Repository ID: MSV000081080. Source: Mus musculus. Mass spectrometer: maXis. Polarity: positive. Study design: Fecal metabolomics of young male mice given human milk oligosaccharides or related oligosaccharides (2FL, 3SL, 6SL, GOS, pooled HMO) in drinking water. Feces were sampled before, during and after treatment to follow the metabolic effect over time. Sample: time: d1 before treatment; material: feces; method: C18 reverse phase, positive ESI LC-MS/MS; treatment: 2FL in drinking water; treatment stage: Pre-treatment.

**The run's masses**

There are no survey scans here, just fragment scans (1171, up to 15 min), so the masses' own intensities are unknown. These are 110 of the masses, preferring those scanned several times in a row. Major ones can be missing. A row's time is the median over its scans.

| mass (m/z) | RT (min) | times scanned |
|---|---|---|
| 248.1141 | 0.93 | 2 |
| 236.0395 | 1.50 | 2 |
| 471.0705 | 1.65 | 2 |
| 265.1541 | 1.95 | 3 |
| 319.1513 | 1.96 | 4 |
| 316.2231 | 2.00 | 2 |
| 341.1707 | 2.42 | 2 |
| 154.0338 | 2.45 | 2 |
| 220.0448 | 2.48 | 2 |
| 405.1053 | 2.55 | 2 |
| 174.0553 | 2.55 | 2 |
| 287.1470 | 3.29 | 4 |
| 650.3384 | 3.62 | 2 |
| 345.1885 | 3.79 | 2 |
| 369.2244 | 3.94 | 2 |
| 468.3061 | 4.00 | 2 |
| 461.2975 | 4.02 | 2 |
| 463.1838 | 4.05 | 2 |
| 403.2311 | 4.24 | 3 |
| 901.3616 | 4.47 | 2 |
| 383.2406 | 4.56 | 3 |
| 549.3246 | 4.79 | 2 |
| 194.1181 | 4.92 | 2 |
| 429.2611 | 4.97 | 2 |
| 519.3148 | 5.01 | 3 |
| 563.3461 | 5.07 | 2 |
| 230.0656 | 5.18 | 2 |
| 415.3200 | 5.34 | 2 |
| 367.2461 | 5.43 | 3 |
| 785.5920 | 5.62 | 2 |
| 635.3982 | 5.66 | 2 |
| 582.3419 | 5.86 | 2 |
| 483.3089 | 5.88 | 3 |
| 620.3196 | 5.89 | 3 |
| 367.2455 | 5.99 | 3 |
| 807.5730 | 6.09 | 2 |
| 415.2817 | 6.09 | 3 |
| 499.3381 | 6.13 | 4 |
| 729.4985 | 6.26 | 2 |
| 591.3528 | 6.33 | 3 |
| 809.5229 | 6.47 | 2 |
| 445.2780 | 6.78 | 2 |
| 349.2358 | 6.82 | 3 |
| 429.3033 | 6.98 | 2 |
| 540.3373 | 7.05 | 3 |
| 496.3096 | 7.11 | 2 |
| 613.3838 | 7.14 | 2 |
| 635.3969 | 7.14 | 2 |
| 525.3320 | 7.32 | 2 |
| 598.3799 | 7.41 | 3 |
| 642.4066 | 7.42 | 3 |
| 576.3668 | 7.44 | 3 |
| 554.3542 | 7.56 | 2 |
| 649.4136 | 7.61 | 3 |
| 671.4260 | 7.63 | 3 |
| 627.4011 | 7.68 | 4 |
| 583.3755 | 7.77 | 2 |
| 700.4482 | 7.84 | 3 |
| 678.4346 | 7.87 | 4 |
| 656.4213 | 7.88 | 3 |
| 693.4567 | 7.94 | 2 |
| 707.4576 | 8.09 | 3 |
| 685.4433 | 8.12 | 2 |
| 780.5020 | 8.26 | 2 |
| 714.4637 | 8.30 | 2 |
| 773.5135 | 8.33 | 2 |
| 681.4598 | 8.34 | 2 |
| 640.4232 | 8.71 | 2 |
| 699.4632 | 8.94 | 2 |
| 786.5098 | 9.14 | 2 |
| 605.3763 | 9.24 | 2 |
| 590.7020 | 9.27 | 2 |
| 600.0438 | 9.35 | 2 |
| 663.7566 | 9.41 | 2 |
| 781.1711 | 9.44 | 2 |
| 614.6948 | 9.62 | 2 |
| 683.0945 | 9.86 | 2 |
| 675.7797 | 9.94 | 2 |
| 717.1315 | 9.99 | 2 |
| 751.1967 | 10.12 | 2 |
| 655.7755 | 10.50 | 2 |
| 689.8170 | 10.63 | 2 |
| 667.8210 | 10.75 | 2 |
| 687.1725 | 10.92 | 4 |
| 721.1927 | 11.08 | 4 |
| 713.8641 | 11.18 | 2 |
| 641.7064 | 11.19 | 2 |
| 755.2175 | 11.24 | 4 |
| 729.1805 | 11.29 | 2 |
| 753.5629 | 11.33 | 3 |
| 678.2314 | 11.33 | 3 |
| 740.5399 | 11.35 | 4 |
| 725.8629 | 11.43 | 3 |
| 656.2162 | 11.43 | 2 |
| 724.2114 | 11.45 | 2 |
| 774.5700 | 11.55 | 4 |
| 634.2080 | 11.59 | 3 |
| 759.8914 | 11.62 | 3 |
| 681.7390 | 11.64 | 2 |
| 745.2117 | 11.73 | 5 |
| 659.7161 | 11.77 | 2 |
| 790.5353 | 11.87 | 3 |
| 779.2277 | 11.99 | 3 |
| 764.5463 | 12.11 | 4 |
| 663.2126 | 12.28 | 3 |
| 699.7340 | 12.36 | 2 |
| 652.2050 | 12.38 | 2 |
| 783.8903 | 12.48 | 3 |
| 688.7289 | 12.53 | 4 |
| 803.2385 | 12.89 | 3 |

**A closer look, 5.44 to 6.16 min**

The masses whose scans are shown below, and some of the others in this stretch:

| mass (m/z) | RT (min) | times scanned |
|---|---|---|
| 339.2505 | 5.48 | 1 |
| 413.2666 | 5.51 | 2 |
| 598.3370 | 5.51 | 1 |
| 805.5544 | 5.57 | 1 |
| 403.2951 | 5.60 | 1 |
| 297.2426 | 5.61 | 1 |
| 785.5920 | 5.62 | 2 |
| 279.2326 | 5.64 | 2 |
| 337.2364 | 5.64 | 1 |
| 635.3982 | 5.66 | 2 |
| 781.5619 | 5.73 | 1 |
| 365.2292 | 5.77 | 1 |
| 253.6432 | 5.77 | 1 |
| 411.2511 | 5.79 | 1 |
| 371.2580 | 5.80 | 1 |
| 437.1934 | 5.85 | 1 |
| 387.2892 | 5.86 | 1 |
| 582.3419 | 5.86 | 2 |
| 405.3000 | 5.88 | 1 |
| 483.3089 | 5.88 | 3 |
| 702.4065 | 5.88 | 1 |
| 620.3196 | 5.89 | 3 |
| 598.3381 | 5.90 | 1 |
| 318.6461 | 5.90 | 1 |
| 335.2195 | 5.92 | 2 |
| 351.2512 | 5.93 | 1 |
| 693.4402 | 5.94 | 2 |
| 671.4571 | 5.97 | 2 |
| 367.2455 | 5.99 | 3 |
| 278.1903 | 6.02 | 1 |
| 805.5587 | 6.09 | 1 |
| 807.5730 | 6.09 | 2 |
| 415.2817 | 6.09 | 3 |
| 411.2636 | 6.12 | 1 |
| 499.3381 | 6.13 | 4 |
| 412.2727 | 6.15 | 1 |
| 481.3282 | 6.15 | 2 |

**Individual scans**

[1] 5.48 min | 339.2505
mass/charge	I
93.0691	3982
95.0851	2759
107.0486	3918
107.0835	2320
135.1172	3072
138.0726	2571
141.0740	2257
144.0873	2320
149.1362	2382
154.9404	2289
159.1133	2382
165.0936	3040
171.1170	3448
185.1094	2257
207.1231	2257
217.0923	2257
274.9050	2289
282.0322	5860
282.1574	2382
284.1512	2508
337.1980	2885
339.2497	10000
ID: Ion formula probably C20H35O4+. This scan alone may not settle the call. Much of the strong signal is not assigned to this ion.

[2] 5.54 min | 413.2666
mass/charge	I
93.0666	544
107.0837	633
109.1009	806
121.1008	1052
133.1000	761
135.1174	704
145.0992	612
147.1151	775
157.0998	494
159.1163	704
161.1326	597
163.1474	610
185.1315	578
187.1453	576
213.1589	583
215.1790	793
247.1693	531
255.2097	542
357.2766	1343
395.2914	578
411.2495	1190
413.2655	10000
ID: Likely formula C24H38O4 ([M+Na]+, ion C24H38NaO4+).
Possible structures for C24H38O4 [M+Na]+ (probability):
27% Apocholic acid, CC(CCC(=O)O)C1CCC2=C3CCC4CC(O)CCC4(C)C3CC(O)C21C
3% 3alpha,12beta-Dihydroxy-5beta-chol-9(11)-en-24-oic Acid, CC(CCC(=O)O)C1CCC2C3CCC4CC(O)CCC4(C)C3=CC(O)C12C
70% other
Peak formulas, by exact mass:
109.1009 C8H13+
121.1008 C9H13+
135.1174 C10H15+
159.1163 C12H15+
161.1326 C12H17+
163.1474 C12H19+
215.1790 C16H23+ (C8H15NaO4 lost)
247.1693 C16H23O2+ (C8H15NaO2 lost)
413.2655 C24H38NaO4+ (precursor)

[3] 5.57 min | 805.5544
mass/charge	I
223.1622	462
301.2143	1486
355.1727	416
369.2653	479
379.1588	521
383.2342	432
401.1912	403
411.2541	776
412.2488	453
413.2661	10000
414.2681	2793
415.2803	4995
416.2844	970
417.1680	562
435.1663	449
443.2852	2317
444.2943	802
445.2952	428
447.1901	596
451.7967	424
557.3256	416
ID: Ion formula probably C48H76NaO8+. The selected precursor is its M+2 isotope peak.

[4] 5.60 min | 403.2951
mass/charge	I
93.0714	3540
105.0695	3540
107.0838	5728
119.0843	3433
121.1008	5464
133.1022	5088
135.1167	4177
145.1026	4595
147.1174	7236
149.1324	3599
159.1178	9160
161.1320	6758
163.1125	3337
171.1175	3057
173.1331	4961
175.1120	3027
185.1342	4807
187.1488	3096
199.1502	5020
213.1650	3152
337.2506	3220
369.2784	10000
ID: Ion formula probably C24H39N2O3+. Another ion of the same compound would help confirm this.
Peak formulas, by exact mass:
105.0695 C8H9+
119.0843 C9H11+
121.1008 C9H13+
133.1022 C10H13+
135.1167 C10H15+
145.1026 C11H13+
147.1174 C11H15+
149.1324 C11H17+
159.1178 C12H15+
161.1320 C12H17+
163.1125 C11H15O+
171.1175 C13H15+
173.1331 C13H17+
175.1120 C12H15O+
185.1342 C14H17+
187.1488 C14H19+
213.1650 C16H21+ (C8H18N2O3 lost)

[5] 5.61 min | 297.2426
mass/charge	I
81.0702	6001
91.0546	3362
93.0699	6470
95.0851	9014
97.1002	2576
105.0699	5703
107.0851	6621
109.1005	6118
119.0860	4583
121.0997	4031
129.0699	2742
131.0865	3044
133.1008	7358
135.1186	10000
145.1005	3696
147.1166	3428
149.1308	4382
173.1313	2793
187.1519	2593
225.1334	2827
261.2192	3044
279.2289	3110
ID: Composition C18H33O3+; not identified further.
Peak formulas, by exact mass:
81.0702 C6H9+
91.0546 C7H7+
93.0699 C7H9+
95.0851 C7H11+
97.1002 C7H13+
105.0699 C8H9+
107.0851 C8H11+ (C10H22O3 lost)
109.1005 C8H13+ (C10H20O3 lost)
119.0860 C9H11+
129.0699 C10H9+
131.0865 C10H11+
133.1008 C10H13+
145.1005 C11H13+
147.1166 C11H15+
261.2192 C18H29O+ (2 H2O lost)

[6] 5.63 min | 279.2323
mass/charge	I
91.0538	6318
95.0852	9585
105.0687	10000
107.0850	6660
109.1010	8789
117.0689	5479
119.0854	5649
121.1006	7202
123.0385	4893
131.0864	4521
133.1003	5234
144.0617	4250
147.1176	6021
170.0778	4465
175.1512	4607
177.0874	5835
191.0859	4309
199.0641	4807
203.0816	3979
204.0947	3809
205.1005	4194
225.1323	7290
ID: Composition C18H31O2+; not identified further. Much of the strong signal is not assigned to this ion.

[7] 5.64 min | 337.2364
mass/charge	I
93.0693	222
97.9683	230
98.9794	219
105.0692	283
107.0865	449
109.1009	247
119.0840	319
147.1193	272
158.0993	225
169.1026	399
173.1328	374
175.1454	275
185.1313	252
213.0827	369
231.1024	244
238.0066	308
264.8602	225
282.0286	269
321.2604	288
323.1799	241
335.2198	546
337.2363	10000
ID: Composition C20H33O4+; not identified further.

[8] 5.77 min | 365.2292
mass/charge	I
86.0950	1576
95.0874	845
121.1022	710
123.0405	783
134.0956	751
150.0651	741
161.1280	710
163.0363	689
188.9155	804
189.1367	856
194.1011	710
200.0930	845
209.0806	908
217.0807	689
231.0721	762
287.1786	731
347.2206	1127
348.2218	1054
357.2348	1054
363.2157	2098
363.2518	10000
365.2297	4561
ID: Losses from the precursor: H2O to 347.2206. Low-mass fragments fit 121.1022 C9H13+.

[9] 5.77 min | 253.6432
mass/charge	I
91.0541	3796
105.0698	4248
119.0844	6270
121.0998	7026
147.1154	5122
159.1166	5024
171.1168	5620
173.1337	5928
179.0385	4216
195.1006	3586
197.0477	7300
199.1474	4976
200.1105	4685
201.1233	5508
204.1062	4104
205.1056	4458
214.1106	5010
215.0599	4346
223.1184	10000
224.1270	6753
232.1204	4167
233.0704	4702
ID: Unknown.

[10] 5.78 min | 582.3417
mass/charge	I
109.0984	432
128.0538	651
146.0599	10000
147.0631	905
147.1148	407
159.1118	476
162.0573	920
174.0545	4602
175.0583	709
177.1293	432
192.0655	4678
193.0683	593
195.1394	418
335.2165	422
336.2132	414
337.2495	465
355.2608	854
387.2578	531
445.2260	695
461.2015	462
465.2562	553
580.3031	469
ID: Likely formula C34H47NO7 ([M+H]+, ion C34H48NO7+). This scan alone may not settle the call.
Possible structures for C34H47NO7 [M+H]+ (probability):
15% CC(CCC(=O)O)C1CCC2C3C(O)CC4CC(OC(=O)CC5C(=O)Nc6ccccc65)CCC4(C)C3CC(O)C12C (in silico)
85% other
Peak formulas, by exact mass:
146.0599 C9H8NO+
174.0545 C10H8NO2+
192.0655 C10H10NO3+
195.1394 C12H19O2+
355.2608 C24H35O2+
445.2260 C25H33O7+ (C9H15N lost)

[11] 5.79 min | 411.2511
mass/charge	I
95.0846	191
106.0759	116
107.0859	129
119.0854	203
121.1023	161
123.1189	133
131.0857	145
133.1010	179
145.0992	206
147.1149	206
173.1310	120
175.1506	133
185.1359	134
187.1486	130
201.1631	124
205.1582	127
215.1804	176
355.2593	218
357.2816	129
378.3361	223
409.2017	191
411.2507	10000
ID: Ion formula probably C24H36NaO4+.
Peak formulas, by exact mass:
95.0846 C7H11+
107.0859 C8H11+
119.0854 C9H11+
121.1023 C9H13+
131.0857 C10H11+
133.1010 C10H13+
187.1486 C14H19+
205.1582 C14H21O+
215.1804 C16H23+ (C8H13NaO4 lost)
355.2593 C22H36NaO2+ (C2O2 lost)
411.2507 C24H36NaO4+ (precursor)

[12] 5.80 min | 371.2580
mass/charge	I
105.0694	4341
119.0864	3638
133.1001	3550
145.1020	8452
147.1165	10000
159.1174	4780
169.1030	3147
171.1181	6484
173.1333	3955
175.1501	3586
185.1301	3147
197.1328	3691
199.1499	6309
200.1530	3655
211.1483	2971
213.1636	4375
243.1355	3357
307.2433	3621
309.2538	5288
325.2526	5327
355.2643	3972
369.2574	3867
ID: [M+H-H2O]+ of C24H36O4; a weak lead is 3,12-Diketocholanic acid, CC(CCC(=O)O)C1CCC2C3CCC4CC(=O)CCC4(C)C3CC(=O)C12C or something close to it. This scan alone may not settle the call.
Possible structures (probability):
34% 3,12-Diketocholanic acid, CC(CCC(=O)O)C1CCC2C3CCC4CC(=O)CCC4(C)C3CC(=O)C12C as [M+H-H2O]+
6% 3-alpha-7-beta-12-keto, CC(CCC(=O)O)C1CCC2C3C(O)CC4CC(O)CCC4(C)C3CC(=O)C12C as [M+H-2H2O]+
3% 7,12-Dioxo-5beta-cholan-24-oic acid, CC(CCC(=O)O)C1CCC2C3C(=O)CC4CCCCC4(C)C3CC(=O)C12C as [M+H-H2O]+
57% other
Peak formulas, by exact mass:
105.0694 C8H9+
119.0864 C9H11+
133.1001 C10H13+
145.1020 C11H13+
147.1165 C11H15+
159.1174 C12H15+
171.1181 C13H15+
173.1333 C13H17+ (C11H18O3 lost)
197.1328 C15H17+ (C9H18O3 lost)
199.1499 C15H19+ (C9H16O3 lost)
211.1483 C16H19+ (C8H16O3 lost)
213.1636 C16H21+ (C8H14O3 lost)
307.2433 C23H31+ (CH2O2 + H2O lost)
325.2526 C23H33O+ (CH2O2 lost)

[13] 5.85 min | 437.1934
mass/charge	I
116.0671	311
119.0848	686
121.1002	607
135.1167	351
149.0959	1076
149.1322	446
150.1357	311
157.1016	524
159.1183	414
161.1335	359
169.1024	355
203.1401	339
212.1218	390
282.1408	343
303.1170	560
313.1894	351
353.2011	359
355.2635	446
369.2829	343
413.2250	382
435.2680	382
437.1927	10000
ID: Tentatively Eplerenone, COC(=O)C1CC2=CC(=O)CCC2(C)C23OC2CC2(C)C(CCC24CCC(=O)O4)C13 (C24H30O6, [M+Na]+). This scan alone may not settle the call.
Possible structures for C24H30O6 [M+Na]+ (probability):
54% Eplerenone, COC(=O)C1CC2=CC(=O)CCC2(C)C23OC2CC2(C)C(CCC24CCC(=O)O4)C13
46% other
Peak formulas, by exact mass:
119.0848 C9H11+
121.1002 C9H13+
135.1167 C10H15+
149.0959 C10H13O+
149.1322 C11H17+
157.1016 C12H13+
159.1183 C12H15+
161.1335 C12H17+
169.1024 C13H13+
203.1401 C12H20NaO+
437.1927 C24H30NaO6+ (precursor)

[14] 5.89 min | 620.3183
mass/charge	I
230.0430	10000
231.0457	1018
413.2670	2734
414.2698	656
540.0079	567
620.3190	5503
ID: Tentative formulas, best first: C29H51NO11P+, score 0.20.

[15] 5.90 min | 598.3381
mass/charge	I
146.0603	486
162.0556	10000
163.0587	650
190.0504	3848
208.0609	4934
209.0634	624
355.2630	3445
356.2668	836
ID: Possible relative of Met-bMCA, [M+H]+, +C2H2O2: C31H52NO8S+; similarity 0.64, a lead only.

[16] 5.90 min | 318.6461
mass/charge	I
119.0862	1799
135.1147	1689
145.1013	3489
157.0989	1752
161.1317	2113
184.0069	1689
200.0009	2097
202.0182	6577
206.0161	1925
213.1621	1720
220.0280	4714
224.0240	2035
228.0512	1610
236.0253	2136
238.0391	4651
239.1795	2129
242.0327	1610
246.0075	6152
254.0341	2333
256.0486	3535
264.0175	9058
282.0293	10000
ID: Not annotated.

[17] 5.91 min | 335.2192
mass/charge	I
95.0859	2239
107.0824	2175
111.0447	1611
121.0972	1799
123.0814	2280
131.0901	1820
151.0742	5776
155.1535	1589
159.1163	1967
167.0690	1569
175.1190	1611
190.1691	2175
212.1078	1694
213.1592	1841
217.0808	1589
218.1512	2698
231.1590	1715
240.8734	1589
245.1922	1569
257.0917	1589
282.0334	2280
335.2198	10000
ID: Ion formula probably C18H32NaO4+. This spectrum alone may not be enough to confirm it. Much of the strong signal is not assigned to this ion.

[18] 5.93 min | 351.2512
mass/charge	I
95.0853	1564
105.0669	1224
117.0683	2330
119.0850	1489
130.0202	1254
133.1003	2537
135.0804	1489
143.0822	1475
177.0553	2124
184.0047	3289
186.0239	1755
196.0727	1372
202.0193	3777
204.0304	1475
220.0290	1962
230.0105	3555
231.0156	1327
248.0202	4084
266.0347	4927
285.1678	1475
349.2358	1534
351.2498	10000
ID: Low-mass fragments fit 95.0853 C7H11+.

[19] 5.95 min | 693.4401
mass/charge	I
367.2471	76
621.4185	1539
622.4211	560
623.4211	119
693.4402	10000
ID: Ion formula probably C33H66NaO13+. Another ion of the same compound would help confirm this.

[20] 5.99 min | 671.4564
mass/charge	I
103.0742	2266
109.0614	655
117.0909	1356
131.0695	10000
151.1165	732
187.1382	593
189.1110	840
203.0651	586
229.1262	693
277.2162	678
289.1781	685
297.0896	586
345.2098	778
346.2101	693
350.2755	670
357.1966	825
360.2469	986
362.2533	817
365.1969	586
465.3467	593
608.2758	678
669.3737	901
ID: Ion formula probably C33H67O13+. This scan alone may not settle the call.
Possible structures for C33H66O13 [M+H]+ (probability):
11% CC(O)COC(C)COC(C)COC(C)COC(C)COC(C)COC(C)COC(C)COC(C)COC(C)COCCC(=O)O
89% other
Peak formulas, by exact mass:
103.0742 C5H11O2+
117.0909 C6H13O2+
131.0695 C6H11O3+
189.1110 C9H17O4+
277.2162 C18H29O2+
289.1781 C18H25O3+
365.1969 C20H29O6+

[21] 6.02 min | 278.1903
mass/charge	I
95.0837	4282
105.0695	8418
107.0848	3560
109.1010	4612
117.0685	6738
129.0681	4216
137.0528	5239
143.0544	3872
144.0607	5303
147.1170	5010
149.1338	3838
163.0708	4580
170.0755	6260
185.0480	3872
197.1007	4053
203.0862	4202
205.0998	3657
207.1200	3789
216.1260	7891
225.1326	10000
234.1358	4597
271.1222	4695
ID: Ion formula probably C20H24N+. Much of the strong signal is not assigned to this ion.

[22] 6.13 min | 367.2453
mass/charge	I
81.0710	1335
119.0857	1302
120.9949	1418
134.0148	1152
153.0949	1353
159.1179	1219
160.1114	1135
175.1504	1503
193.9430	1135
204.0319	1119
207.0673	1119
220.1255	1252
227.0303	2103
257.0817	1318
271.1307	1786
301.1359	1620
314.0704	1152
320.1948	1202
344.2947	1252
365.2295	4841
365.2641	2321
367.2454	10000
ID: Low-mass fragments fit 159.1179 C12H15+, 119.0857 C9H11+, 81.0710 C6H9+.

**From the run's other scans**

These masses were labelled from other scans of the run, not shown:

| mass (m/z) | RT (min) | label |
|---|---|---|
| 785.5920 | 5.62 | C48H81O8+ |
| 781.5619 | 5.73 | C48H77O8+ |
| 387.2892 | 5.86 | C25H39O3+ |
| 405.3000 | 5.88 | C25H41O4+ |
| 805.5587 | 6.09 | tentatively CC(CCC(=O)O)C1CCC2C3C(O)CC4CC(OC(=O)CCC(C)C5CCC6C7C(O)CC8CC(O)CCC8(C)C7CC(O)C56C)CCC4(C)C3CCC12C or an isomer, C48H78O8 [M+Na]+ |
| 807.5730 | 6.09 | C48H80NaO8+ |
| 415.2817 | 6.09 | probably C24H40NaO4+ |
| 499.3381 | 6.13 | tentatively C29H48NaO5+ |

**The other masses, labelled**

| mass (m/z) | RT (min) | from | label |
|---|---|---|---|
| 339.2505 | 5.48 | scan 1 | tentatively C20H35O4+ (the spectrum may be mixed) |
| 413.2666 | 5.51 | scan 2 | probably C24H38O4 [M+Na]+ |
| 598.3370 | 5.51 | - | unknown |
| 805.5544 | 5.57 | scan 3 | perhaps an isotope peak of C48H76NaO8+ |
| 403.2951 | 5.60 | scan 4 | tentatively C24H39N2O3+ |
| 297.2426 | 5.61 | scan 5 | C18H33O3+ |
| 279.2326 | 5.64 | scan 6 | probably C18H31O2+ (the spectrum may be mixed) |
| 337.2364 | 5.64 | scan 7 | probably C20H33O4+ |
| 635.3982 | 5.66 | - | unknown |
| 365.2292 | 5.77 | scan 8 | unknown |
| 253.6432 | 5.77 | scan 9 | unknown |
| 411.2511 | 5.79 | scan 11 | tentatively C24H36NaO4+ |
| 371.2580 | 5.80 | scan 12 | tentatively 3,12-Diketocholanic acid or an isomer, C24H36O4 [M+H-H2O]+ |
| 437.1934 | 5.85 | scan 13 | tentatively Eplerenone, C24H30O6 [M+Na]+ |
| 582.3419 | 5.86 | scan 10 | probably C34H47NO7 [M+H]+ |
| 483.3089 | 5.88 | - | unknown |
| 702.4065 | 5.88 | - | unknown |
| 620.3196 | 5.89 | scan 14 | unknown |
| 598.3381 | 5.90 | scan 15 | unknown |
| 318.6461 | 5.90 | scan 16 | unknown |
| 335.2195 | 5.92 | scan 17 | tentatively C18H32NaO4+ (the spectrum may be mixed) |
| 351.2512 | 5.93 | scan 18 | unknown |
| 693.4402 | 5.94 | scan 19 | tentatively C33H66NaO13+ |
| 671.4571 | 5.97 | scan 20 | tentatively C33H67O13+ |
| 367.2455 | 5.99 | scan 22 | unknown |
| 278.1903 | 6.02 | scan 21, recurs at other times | tentatively C20H24N+ (the spectrum may be mixed) (perhaps background, or a peak's tail) |
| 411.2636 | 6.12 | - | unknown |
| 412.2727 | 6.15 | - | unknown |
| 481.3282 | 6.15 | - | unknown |